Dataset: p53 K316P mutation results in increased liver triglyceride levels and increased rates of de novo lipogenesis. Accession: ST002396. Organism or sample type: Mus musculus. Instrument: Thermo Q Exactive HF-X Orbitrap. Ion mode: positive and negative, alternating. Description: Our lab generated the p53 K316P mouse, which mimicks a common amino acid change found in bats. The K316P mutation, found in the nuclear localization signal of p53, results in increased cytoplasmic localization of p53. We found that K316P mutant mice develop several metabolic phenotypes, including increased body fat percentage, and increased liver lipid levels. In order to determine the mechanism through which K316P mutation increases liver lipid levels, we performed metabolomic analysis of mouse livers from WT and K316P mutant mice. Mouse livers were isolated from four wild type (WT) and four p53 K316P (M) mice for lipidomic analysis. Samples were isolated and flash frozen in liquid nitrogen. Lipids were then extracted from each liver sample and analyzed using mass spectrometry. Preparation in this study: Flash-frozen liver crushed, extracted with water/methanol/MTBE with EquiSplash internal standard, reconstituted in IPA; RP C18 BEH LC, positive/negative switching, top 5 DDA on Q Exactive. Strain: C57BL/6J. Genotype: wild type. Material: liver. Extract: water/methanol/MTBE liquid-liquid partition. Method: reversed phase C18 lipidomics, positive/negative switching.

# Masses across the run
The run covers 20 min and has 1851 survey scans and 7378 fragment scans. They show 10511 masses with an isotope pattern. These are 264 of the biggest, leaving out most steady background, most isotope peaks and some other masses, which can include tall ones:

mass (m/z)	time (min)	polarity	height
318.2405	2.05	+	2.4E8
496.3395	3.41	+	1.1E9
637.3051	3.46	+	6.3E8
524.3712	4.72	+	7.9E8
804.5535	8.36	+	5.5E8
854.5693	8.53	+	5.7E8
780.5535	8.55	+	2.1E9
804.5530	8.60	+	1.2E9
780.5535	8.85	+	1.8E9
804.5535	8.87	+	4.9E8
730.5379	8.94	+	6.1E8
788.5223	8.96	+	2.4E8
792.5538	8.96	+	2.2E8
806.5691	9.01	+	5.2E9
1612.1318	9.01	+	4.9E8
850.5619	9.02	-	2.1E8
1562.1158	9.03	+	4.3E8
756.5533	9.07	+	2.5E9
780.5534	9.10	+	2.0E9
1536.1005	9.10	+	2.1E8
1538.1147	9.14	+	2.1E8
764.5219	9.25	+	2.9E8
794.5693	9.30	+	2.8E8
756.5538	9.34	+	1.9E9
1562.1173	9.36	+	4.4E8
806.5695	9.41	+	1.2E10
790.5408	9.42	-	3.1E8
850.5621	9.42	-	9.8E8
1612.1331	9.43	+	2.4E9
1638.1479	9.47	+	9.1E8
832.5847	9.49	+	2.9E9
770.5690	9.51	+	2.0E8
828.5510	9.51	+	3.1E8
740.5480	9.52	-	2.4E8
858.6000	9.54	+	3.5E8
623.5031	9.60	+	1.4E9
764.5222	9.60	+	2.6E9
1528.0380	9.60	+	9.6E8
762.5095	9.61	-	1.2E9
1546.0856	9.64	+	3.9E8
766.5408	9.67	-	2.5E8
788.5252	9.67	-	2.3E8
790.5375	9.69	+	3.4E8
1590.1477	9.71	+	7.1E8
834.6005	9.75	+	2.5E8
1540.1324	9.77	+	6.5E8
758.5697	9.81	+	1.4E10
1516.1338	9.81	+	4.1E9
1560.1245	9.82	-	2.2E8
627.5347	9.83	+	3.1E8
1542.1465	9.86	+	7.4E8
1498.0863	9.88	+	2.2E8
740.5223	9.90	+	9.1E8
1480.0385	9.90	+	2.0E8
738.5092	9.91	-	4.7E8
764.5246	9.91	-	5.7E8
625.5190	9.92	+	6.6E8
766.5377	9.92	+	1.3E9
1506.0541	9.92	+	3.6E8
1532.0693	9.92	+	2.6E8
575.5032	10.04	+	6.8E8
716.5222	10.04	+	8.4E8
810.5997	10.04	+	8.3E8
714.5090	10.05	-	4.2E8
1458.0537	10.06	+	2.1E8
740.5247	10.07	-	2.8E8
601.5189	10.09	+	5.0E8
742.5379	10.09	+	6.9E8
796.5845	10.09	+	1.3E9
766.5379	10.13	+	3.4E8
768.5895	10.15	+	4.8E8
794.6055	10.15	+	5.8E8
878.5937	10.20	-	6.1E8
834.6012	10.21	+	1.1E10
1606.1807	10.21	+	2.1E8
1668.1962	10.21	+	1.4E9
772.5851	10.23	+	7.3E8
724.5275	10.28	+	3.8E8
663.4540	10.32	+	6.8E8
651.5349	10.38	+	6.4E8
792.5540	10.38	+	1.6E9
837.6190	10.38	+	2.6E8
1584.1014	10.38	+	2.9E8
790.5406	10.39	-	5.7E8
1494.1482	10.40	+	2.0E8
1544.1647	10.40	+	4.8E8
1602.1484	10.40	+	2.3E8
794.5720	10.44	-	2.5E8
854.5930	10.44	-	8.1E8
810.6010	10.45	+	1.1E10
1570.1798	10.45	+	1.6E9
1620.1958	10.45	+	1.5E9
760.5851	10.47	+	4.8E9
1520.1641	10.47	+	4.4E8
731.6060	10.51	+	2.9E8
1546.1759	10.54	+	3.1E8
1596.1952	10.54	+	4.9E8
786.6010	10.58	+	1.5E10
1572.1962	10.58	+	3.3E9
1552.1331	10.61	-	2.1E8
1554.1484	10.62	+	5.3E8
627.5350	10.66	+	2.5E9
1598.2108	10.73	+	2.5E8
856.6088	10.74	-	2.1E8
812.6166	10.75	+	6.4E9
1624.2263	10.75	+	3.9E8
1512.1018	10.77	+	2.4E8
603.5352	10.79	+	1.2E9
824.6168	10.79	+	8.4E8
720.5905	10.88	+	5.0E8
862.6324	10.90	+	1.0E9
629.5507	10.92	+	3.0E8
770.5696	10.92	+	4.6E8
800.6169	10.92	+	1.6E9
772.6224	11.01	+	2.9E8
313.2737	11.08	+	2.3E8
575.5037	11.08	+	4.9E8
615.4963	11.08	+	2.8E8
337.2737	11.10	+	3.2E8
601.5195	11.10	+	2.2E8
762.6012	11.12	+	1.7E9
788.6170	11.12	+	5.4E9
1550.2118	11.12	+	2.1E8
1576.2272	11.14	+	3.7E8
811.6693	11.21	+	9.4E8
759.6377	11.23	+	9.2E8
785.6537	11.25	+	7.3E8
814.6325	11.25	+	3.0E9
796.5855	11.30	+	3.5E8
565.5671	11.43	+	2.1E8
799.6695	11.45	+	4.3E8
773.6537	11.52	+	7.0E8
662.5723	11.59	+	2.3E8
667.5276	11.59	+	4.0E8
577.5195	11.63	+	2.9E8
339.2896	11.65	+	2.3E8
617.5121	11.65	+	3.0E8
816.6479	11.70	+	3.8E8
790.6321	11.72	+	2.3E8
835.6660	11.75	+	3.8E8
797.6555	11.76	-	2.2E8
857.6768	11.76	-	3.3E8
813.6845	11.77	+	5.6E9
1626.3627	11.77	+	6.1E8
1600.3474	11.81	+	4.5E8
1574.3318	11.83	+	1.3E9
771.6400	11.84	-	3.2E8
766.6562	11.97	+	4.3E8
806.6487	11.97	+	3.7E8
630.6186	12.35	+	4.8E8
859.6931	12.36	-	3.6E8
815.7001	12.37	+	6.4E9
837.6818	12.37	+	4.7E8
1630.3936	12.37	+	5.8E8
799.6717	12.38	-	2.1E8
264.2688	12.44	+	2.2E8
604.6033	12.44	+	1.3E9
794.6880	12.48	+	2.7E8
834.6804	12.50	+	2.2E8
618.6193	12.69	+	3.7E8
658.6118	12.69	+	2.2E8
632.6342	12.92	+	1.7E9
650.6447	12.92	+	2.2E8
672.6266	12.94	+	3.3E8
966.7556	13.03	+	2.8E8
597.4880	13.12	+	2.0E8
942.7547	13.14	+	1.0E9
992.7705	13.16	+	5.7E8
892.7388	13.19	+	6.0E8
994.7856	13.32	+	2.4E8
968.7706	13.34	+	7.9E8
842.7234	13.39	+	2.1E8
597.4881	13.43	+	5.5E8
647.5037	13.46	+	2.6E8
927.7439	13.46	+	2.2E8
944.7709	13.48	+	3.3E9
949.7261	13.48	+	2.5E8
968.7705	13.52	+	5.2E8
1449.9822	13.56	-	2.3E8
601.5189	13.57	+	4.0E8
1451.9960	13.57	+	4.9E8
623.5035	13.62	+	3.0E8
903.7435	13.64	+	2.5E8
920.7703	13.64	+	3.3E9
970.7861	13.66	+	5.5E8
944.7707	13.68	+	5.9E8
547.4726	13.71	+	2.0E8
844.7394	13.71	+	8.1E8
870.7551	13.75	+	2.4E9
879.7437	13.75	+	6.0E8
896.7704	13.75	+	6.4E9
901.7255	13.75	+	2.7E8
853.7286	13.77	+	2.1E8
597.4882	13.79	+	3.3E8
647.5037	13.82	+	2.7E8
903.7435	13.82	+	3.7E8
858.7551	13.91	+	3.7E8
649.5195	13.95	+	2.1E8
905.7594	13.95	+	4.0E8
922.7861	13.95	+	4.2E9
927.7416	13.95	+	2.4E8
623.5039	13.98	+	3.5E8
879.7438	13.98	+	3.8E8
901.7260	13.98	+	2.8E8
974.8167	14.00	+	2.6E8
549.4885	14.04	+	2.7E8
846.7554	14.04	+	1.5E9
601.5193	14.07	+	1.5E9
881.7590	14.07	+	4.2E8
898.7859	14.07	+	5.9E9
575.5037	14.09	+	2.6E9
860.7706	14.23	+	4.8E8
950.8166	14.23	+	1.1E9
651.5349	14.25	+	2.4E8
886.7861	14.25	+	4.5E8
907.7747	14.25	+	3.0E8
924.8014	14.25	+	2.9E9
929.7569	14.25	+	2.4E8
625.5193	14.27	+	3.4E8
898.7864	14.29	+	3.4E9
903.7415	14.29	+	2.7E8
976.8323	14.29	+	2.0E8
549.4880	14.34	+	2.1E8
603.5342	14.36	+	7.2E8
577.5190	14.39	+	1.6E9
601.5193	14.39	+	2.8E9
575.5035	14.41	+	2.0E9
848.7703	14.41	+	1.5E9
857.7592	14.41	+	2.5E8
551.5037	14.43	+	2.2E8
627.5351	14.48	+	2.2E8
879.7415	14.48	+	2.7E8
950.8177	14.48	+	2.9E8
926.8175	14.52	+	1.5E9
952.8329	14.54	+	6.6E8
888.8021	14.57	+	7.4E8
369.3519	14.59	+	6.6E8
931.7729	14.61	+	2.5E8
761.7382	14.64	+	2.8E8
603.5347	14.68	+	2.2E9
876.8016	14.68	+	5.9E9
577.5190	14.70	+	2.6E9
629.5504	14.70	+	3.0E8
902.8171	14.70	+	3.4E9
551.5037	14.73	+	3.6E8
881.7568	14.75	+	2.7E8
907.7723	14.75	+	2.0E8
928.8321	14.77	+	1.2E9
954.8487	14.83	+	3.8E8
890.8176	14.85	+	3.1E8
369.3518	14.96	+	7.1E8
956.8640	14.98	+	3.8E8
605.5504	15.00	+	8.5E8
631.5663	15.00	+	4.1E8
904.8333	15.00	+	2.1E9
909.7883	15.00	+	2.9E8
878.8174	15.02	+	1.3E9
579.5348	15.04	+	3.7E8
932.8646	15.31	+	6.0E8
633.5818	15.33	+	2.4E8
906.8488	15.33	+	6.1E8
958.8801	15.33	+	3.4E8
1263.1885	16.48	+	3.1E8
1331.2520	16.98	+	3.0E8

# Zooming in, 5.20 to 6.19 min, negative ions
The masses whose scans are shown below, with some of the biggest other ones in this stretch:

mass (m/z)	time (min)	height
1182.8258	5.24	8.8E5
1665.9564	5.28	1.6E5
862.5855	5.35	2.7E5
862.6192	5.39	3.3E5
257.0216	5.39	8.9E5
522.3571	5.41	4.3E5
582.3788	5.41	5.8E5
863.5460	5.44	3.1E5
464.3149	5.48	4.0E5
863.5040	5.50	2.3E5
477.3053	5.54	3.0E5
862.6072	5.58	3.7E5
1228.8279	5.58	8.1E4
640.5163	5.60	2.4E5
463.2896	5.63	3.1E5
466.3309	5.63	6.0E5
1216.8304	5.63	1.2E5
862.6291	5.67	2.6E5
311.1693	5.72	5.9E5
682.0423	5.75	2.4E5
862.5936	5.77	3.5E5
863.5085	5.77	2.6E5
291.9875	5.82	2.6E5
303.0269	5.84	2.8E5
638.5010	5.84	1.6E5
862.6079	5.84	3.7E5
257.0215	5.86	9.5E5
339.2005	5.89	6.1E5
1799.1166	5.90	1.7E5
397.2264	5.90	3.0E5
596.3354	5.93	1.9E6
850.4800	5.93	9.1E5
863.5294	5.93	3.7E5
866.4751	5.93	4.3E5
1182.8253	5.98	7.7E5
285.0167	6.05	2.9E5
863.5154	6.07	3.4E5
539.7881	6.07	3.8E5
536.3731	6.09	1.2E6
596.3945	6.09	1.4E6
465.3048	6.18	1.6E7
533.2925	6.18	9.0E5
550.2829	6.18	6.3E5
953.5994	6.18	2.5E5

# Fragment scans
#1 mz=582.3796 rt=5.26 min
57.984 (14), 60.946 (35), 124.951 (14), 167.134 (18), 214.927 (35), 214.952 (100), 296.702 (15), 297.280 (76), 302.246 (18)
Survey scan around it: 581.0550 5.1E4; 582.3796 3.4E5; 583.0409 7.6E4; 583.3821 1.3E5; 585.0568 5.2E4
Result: Ion formula probably C28H57NO9P-. Some main peaks are unassigned, so the spectrum may be mixed.

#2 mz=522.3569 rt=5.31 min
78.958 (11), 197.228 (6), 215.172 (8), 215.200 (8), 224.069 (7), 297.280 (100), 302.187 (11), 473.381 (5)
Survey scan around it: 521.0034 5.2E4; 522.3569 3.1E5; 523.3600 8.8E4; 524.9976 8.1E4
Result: A weak lead: LPC 18:0, C26H54NO7P, [M-H]-.
Peaks: 197.228 C14H29-; 297.280 C19H37O2-

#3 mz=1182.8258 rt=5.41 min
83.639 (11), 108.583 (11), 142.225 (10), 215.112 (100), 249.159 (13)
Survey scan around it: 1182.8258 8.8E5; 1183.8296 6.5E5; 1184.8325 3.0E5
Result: Ion formula probably C62H108N11O11-. Another ion of the same compound would help confirm this.
Peaks: 249.159 C10H17N8-

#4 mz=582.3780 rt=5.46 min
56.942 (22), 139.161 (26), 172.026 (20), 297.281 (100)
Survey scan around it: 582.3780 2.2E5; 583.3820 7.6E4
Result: The ion is C28H57NO9P-. Class: Glycerophospholipids.
Peaks: 172.026 C6H6NO5-; 297.281 C19H37O2-

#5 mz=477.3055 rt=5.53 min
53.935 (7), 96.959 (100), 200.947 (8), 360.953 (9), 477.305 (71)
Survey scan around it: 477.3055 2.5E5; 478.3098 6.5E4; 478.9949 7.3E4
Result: Ion formula probably C28H45O4S-.

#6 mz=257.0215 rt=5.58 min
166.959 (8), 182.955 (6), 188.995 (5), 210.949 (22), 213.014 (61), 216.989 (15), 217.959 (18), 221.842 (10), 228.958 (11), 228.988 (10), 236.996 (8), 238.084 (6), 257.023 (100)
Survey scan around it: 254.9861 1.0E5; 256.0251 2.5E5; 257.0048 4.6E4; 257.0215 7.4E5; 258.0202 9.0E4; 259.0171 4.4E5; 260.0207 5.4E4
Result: Probably not a sample metabolite as such: nickel adduct ion, NiC6H16N2O3Cl-.

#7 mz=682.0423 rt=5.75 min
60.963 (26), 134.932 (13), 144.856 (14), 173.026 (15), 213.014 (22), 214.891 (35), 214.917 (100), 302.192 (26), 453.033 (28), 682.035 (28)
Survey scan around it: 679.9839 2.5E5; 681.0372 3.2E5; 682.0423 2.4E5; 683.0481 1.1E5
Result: Reads as inorganic or metal-containing ion.

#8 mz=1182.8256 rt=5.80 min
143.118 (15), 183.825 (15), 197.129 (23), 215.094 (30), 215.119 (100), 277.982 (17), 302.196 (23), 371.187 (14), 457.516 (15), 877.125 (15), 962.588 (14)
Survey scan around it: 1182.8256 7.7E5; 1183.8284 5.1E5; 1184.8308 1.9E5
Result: Ion formula probably C62H108N11O11-. Another ion of the same compound would help confirm this.
Peaks: 197.129 C8H15N5O-•; 215.119 C13H15N2O-; 302.196 C11H24N7O3-

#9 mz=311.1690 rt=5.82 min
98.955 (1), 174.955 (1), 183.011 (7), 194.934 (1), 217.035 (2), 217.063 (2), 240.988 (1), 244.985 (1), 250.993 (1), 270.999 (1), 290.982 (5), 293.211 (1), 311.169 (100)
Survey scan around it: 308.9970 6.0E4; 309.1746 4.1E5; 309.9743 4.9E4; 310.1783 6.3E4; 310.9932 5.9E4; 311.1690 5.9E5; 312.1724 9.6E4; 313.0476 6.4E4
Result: C17H27O3S-; most likely C17H28O3S as [M-H]-. No structure assigned.

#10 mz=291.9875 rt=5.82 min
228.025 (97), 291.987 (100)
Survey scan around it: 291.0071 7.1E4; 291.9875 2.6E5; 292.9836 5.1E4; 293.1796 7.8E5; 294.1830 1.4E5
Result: Ion formula probably C8H4F6NO2S-.
Peaks: 228.025 C8H4F6N- (O2S lost); 291.987 precursor
Candidates for C8H5F6NO2S [M-H]-, with the chance of each: 3,5-bis(trifluoromethyl)benzenesulfonamide, NS(=O)(=O)c1cc(C(F)(F)F)cc(C(F)(F)F)c1 0.10; 1-(sulfinoamino)-3,5-bis(trifluoromethyl)benzene, O=S(O)Nc1cc(C(F)(F)F)cc(C(F)(F)F)c1 0.04; none of these 0.86

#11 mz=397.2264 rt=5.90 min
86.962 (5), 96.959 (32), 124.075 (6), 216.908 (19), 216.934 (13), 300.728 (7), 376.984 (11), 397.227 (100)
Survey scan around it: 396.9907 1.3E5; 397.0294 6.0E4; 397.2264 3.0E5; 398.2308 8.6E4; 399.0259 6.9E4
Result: Ion formula probably C18H37O7S-. Another ion of the same compound would help confirm this.

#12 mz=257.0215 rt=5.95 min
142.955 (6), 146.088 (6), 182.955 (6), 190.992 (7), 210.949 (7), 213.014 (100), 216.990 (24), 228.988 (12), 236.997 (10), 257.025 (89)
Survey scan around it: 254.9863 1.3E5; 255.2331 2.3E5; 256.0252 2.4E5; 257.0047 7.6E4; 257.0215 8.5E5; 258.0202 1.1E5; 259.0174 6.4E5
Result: Probably not a sample metabolite as such: nickel adduct ion, NiC6H16N2O3Cl-. A better scan would help confirm this.

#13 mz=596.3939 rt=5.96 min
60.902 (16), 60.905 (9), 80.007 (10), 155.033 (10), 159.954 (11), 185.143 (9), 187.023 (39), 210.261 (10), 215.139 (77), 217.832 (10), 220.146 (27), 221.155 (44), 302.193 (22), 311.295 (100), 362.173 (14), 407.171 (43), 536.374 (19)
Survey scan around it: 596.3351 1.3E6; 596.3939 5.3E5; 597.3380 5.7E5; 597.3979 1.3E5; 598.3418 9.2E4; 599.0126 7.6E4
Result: Probably LPC 20:0, C28H58NO7P, as [M+HCOO]-. The spectrum may be mixed.

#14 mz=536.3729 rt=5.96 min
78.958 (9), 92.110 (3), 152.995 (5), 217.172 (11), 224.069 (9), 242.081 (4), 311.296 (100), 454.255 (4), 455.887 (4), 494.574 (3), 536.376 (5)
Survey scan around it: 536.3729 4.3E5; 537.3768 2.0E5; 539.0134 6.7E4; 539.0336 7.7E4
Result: Ion formula probably C27H55NO7P-. Another ion of the same compound would help confirm this.
Peaks: 224.069 C7H15NO5P-; 311.296 C20H39O2-; 536.376 precursor

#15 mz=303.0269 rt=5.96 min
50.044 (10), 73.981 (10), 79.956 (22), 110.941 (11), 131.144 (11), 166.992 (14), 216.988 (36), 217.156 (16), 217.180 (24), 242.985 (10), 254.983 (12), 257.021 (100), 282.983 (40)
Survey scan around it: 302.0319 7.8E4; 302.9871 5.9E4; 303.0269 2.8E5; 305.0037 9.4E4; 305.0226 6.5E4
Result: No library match. No formula scored well. Mass differences fit CH2O2 to 257.021.

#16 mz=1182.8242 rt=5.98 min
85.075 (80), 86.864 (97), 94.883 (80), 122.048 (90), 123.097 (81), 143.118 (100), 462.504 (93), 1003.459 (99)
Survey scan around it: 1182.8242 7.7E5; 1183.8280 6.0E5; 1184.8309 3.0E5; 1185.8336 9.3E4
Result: Ion formula probably C62H108N11O11-. Another ion of the same compound would help confirm this.

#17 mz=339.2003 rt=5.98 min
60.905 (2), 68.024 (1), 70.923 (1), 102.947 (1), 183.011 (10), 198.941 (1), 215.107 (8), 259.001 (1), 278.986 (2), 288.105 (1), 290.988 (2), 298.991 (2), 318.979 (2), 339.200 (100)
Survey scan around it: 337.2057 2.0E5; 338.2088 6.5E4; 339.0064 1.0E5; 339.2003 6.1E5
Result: Ion formula probably C19H31O3S-. A better scan would help confirm this.

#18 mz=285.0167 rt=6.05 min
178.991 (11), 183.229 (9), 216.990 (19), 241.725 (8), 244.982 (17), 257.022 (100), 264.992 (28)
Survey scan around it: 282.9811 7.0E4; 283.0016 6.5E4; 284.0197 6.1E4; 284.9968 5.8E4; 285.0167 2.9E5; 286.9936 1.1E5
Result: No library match. Formula candidates: C14H9N2OS2- 0.32. Mass differences fit CO to 257.022.

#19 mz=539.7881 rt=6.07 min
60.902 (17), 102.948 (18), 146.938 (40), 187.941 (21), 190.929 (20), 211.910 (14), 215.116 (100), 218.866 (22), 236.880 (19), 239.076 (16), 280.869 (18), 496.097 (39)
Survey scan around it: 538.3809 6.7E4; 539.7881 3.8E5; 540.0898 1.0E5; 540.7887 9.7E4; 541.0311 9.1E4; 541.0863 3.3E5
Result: Reads as inorganic or metal-containing ion.

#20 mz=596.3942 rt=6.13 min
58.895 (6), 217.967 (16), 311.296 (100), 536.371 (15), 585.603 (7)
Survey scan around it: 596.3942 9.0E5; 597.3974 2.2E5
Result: lysophosphatidylcholine; LPC 20:0; C28H58NO7P; [M+HCOO]-. The spectrum gives chain length, not branching or attachment site.
Peaks: 311.296 C20H39O2-

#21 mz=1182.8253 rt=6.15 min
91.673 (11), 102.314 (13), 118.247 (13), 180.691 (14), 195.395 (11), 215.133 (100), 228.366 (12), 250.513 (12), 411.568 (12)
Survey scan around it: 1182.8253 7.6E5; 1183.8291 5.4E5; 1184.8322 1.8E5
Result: Ion formula probably C62H108N11O11-. Another ion of the same compound would help confirm this.
Peaks: 215.133 C14H17NO-•

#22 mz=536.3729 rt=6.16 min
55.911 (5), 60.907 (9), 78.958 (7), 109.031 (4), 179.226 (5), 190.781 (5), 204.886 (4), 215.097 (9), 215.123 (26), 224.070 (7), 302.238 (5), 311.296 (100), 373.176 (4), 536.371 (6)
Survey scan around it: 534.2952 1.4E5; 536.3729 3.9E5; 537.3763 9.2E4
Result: Ion formula probably C27H55NO7P-. Another ion of the same compound would help confirm this.
Peaks: 224.070 C7H15NO5P-; 311.296 C20H39O2-; 536.371 precursor

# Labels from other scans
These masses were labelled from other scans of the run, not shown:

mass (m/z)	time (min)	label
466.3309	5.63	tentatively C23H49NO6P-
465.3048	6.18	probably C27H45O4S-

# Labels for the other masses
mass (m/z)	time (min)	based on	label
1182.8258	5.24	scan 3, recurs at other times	tentatively C62H108N11O11- (perhaps background, or a peak's tail)
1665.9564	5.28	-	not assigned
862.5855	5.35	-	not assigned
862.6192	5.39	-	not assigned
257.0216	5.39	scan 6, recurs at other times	probably a nickel adduct ion (perhaps background, or a peak's tail)
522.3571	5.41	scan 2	tentatively LPC 18:0, C26H54NO7P [M-H]-
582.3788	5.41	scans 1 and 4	tentatively C28H57NO9P- (the spectrum may be mixed)
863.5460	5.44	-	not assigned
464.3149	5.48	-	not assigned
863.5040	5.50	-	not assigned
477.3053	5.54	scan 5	tentatively C28H45O4S-
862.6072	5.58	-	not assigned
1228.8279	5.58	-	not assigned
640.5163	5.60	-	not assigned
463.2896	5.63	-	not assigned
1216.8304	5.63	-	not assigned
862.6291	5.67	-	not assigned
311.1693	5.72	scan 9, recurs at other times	probably C17H28O3S [M-H]- (perhaps background, or a peak's tail)
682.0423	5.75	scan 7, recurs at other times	probably an inorganic or metal-containing ion (perhaps background, or a peak's tail)
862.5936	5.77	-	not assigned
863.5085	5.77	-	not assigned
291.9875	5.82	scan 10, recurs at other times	tentatively C8H4F6NO2S- (perhaps background, or a peak's tail)
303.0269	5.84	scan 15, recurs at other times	not assigned (perhaps background, or a peak's tail)
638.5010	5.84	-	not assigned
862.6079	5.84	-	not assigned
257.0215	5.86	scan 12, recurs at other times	probably a nickel adduct ion (perhaps background, or a peak's tail)
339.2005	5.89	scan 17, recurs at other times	tentatively C19H31O3S- (perhaps background, or a peak's tail)
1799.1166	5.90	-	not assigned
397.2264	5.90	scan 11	tentatively C18H37O7S-
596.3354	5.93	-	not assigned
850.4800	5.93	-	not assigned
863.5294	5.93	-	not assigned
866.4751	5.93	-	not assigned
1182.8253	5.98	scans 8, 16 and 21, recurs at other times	tentatively C62H108N11O11- (perhaps background, or a peak's tail)
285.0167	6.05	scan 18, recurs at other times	not assigned (perhaps background, or a peak's tail)
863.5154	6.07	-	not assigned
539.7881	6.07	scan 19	probably an inorganic or metal-containing ion
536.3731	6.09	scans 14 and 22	tentatively C27H55NO7P-
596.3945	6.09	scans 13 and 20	likely LPC 20:0, C28H58NO7P [M+HCOO]- (the spectrum may be mixed)
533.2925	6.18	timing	probably [M-H+HCOONa]- of the molecule that gives 465.3048 (C27H46O4S)
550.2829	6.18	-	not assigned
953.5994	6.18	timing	probably [2M+Na-2H]- of the molecule that gives 465.3048 (C27H46O4S)

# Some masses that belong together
- At 6.18 min, 3 masses probably come from one molecule, C27H46O4S: 465.3048 [M-H]-, 533.2925 [M-H+HCOONa]- and 953.5994 [2M+Na-2H]-.